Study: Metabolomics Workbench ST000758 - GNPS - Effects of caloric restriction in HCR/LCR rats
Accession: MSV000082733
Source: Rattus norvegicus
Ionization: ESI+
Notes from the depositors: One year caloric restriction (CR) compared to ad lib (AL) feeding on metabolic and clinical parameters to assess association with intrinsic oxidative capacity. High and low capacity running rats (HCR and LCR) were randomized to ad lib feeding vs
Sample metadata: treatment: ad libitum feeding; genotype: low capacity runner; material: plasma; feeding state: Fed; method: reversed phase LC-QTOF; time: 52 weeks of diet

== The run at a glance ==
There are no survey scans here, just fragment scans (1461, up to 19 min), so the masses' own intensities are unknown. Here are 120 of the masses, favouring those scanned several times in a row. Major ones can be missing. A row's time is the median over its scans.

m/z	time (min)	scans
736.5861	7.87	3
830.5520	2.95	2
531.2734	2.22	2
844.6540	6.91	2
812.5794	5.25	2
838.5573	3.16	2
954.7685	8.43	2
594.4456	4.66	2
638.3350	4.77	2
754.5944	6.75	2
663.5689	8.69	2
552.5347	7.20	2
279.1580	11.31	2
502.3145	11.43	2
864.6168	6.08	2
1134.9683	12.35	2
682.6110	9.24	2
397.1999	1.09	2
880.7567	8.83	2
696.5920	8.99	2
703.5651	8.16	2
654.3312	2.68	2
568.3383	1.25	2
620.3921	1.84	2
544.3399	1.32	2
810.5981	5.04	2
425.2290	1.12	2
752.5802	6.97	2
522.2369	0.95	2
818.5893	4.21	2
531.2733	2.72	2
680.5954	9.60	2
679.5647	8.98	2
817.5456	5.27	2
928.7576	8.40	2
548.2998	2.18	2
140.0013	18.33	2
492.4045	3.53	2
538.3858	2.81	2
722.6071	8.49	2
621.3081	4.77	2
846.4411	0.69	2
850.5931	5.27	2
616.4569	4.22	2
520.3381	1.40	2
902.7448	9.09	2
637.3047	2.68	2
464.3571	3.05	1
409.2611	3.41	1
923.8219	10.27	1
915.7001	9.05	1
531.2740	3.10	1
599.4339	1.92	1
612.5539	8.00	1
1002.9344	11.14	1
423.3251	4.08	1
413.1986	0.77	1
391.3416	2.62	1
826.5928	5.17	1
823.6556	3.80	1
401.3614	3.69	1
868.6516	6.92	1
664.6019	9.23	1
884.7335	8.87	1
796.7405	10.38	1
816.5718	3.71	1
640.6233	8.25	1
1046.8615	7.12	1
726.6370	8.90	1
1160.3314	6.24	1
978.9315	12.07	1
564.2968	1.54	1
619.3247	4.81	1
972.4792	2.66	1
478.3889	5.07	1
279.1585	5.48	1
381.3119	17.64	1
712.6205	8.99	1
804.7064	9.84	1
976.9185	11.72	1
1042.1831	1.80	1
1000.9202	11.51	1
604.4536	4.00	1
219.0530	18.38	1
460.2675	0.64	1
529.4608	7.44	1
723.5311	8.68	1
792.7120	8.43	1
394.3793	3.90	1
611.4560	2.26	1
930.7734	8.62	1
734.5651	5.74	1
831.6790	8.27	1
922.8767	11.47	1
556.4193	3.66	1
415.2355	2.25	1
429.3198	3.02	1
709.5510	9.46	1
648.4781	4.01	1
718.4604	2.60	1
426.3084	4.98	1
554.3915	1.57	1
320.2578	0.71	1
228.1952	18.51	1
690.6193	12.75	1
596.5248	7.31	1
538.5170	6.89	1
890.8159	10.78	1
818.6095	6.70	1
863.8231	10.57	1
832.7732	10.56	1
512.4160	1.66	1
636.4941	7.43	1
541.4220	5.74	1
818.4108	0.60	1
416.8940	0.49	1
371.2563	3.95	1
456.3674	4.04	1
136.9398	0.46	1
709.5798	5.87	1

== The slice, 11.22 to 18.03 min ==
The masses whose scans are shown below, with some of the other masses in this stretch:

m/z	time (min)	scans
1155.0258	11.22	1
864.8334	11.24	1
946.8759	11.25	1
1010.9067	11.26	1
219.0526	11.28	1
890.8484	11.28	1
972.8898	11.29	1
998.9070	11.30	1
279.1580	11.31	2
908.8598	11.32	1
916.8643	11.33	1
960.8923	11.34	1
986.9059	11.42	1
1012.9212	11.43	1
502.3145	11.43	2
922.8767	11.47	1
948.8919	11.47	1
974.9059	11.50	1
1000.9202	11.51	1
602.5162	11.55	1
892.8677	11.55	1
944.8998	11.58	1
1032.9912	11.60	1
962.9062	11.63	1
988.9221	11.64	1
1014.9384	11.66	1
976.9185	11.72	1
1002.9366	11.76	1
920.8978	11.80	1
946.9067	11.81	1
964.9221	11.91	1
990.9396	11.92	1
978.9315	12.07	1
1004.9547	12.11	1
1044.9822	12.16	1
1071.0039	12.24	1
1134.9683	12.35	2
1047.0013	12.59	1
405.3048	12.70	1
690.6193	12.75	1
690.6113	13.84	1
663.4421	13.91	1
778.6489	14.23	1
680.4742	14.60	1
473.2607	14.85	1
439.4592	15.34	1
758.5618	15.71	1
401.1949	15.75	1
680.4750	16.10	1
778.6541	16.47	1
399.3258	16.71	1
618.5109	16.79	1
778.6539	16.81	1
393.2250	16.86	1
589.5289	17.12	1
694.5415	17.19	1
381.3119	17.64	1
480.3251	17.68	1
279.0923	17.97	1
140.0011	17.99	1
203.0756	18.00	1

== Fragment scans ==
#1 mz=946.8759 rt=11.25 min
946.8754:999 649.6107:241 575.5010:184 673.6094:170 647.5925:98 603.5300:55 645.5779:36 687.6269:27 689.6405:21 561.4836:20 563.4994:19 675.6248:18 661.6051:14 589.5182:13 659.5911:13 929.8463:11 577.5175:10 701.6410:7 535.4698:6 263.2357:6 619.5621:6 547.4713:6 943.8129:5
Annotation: Assigned ions: 687.6269 C45H83O4+, 649.6107 C42H81O4+, 589.5182 C38H69O4+, 577.5175 C37H69O4+. [M+NH4]+ of TG 57:2, C60H112O6 (rule-based lipid annotation).

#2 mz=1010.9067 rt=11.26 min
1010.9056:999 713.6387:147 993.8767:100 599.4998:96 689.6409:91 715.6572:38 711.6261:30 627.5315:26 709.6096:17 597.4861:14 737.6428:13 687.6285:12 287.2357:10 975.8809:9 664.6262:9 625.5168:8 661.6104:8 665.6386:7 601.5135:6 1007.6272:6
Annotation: Peaks explained: 737.6428 C49H85O4+, 715.6572 C47H87O4+, 711.6261 C47H83O4+, 597.4861 C39H65O4+. Level 4: C65H120NO6+.

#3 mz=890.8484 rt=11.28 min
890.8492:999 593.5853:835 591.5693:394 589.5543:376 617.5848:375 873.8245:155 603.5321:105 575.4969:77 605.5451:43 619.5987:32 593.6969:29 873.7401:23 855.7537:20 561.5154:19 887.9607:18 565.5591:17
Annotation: Peaks explained: 593.5853 C39H77O3+, 591.5693 C39H75O3+, 589.5543 C39H73O3+. Best ion formula, uncertain: C57H112NO5+.

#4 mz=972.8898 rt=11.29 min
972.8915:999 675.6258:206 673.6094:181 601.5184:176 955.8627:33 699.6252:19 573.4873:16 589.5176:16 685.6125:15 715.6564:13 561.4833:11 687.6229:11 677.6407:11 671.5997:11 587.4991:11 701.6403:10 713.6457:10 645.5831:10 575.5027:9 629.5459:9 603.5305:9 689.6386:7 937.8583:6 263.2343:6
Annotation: triacylglycerol; TG 59:3; C62H114O6; [M+NH4]+.

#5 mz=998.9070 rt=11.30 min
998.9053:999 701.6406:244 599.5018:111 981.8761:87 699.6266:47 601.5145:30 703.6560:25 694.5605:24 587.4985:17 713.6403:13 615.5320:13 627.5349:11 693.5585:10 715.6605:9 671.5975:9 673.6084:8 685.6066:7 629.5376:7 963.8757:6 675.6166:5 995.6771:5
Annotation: Fragments: 699.6266 C46H83O4+, 627.5349 C41H71O4+, 599.5018 C39H67O4+. Precursor ion composition C64H120NO6+; no structure assigned.

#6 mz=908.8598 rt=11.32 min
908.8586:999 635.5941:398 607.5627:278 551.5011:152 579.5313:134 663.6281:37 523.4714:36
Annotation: Fragments: 663.6281 C43H83O4+, 523.4714 C33H63O4+. triacylglycerol; TG 54:0; C57H110O6; [M+NH4]+.

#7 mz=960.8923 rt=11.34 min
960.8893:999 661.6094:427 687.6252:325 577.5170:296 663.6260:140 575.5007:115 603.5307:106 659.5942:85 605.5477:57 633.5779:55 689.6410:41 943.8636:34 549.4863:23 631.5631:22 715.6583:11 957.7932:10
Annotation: Fragment formulas: 663.6260 C43H83O4+, 577.5170 C37H69O4+, 549.4863 C35H65O4+. Level 3: TG 58:2 | C61H114O6 | [M+NH4]+.

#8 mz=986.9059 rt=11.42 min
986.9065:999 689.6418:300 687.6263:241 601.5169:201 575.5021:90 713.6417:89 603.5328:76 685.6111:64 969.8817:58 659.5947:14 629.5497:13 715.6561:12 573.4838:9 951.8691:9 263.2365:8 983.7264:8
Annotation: Assigned product ions: 713.6417 C47H85O4+, 689.6418 C45H85O4+, 687.6263 C45H83O4+, 603.5328 C39H71O4+, 601.5169 C39H69O4+, 575.5021 C37H67O4+. Lipid: TG 60:3 (C63H116O6, [M+NH4]+).

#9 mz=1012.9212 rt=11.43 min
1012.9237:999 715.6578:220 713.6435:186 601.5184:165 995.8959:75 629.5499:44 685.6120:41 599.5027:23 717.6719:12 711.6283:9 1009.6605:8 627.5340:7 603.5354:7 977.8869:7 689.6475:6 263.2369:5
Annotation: Assigned product ions: 715.6578 C47H87O4+, 713.6435 C47H85O4+, 601.5184 C39H69O4+. The ion is C65H122NO6+. (p = 1.00) Likely class: Glycerolipids.

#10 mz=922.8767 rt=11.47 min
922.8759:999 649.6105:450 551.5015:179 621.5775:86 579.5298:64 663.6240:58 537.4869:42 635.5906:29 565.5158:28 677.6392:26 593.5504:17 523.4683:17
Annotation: triacylglycerol; TG 55:0; C58H112O6; [M+NH4]+. Only the total of carbons and double bonds is known.

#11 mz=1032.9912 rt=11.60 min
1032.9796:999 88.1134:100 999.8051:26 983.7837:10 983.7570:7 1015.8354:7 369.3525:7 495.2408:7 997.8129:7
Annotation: Best ion formula, uncertain: C66H130NO6+. This scan alone may not settle the call.

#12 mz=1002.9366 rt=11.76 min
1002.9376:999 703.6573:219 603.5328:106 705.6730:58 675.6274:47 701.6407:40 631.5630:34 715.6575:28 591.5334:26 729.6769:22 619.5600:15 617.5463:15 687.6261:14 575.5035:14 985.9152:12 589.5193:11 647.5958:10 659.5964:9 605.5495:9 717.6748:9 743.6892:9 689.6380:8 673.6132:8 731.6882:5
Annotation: Assigned ions: 705.6730 C46H89O4+, 703.6573 C46H87O4+, 603.5328 C39H71O4+. [M+NH4]+ of TG 61:2, C64H120O6 (rule-based lipid annotation).

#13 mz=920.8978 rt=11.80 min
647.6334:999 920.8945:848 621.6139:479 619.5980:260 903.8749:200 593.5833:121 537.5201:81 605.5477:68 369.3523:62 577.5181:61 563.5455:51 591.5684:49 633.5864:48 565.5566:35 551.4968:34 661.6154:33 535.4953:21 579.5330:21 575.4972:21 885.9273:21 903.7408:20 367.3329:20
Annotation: Neutral losses: NH3 to 903.8749. No confident formula. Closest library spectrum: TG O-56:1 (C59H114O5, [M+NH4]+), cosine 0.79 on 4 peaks; too weak to name it.

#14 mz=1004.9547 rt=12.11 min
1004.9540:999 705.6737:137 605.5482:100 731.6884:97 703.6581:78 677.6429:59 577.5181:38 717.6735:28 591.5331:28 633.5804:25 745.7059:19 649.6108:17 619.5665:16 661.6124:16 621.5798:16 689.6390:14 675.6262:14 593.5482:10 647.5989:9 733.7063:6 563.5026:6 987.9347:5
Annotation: Peaks explained: 731.6884 C48H91O4+, 705.6737 C46H89O4+, 703.6581 C46H87O4+, 605.5482 C39H73O4+. [M+NH4]+ of TG 61:1, C64H122O6 (rule-based lipid annotation).

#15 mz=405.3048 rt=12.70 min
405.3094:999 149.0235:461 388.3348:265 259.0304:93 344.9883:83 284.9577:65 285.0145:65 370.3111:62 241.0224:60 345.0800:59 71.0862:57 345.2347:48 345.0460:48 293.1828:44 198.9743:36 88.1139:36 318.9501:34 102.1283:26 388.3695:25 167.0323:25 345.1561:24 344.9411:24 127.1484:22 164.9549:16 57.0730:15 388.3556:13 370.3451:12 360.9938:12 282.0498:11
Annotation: Small ions: 102.1283 C6H16N+, 71.0862 C5H11+. No confident formula. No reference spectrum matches.

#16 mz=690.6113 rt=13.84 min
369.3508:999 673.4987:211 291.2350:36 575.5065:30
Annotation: Tentatively the lipid CE 20:4 (C47H76O2, [M+NH4]+). (p = 0.67)

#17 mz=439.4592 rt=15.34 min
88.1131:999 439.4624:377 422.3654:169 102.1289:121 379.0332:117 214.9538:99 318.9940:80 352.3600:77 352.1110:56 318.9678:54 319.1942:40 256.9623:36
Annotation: Small ions: 102.1289 C6H16N+, 88.1131 C5H14N+. Tentative formulas, best first: C28H59N2O+ 0.14. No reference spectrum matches.

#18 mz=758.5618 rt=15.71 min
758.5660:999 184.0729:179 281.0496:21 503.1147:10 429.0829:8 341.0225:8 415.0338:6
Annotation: [M+H]+ of PC 34:2, C42H80NO8P. (p = 0.94)

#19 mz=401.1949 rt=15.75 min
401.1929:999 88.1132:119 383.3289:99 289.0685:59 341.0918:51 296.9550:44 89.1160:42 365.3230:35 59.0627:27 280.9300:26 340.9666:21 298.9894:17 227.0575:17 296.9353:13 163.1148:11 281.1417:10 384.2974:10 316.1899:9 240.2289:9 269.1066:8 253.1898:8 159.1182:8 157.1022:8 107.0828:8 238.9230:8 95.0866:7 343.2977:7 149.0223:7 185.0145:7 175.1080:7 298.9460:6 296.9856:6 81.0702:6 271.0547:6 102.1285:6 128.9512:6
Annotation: Small ions: 159.1182 C12H15+, 157.1022 C12H13+, 95.0866 C7H11+, 88.1132 C5H14N+, 81.0702 C6H9+. No confident formula. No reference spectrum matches.

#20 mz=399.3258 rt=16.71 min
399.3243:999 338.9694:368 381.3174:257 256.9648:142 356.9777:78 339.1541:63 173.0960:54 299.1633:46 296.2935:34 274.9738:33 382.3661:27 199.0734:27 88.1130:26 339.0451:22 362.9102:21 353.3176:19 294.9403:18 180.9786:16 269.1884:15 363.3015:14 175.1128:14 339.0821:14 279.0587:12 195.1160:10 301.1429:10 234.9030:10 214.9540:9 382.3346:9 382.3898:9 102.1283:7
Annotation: Neutral losses: H2O to 381.3174. Small ions: 88.1130 C5H14N+. No confident formula. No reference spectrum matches.

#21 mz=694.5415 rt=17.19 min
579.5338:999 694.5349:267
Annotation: Best ion formula, uncertain: C37H77NO8P+. This scan alone may not settle the call.

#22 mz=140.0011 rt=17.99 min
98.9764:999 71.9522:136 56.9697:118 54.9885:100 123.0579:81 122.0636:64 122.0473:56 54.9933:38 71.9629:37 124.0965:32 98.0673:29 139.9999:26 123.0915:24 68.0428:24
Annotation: Likely inorganic or metal-containing ion. (p = 0.80)

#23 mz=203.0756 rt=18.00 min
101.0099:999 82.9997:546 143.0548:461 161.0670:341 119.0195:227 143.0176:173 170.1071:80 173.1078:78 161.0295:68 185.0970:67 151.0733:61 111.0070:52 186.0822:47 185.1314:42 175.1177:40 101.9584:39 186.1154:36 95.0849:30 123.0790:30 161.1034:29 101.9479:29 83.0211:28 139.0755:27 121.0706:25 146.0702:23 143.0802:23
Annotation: Neutral losses: C2H2O to 161.0670, C2H4O2 to 143.0548. No confident formula. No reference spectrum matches.

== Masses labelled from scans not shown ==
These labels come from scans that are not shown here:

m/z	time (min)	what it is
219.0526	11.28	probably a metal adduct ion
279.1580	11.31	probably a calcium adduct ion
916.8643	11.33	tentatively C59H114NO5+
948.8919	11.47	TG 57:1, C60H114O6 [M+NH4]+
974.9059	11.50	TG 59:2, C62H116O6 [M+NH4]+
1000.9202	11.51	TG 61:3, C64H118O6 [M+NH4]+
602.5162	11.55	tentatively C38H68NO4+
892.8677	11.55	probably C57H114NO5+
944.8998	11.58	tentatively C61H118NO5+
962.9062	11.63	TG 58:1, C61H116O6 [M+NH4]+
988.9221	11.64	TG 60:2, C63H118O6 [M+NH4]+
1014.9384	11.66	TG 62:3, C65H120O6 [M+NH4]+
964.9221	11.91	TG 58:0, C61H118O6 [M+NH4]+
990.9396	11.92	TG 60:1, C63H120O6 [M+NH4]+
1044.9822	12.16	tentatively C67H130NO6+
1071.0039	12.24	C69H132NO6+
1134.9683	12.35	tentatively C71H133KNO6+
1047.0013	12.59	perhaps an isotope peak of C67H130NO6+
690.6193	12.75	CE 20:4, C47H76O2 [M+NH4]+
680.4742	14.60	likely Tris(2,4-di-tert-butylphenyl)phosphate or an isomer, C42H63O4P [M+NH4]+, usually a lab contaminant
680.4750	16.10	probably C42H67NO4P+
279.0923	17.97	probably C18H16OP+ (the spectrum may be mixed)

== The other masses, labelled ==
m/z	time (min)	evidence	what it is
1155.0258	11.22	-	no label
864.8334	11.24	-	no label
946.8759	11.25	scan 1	TG 57:2, C60H112O6 [M+NH4]+
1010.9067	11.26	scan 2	C65H120NO6+
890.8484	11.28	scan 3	tentatively C57H112NO5+
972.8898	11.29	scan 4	TG 59:3, C62H114O6 [M+NH4]+
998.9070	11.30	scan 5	C64H120NO6+
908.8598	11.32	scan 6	TG 54:0, C57H110O6 [M+NH4]+
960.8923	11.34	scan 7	TG 58:2, C61H114O6 [M+NH4]+
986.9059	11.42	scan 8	TG 60:3, C63H116O6 [M+NH4]+
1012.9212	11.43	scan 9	C65H122NO6+
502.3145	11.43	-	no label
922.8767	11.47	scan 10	TG 55:0, C58H112O6 [M+NH4]+
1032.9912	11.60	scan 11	tentatively C66H130NO6+
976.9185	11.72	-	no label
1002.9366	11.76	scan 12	TG 61:2, C64H120O6 [M+NH4]+
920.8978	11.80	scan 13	no label
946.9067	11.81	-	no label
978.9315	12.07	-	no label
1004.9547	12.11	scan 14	TG 61:1, C64H122O6 [M+NH4]+
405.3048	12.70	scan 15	no label
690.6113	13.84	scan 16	tentatively CE 20:4, C47H76O2 [M+NH4]+
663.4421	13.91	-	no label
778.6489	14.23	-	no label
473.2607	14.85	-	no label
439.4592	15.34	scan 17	no label
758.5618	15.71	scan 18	PC 34:2, C42H80NO8P [M+H]+
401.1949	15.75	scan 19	no label
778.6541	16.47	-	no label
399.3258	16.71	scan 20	no label
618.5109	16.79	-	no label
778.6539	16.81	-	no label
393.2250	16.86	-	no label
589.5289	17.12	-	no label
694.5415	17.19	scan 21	tentatively C37H77NO8P+
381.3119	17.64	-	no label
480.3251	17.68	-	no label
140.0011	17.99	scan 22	probably an inorganic or metal-containing ion
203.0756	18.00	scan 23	no label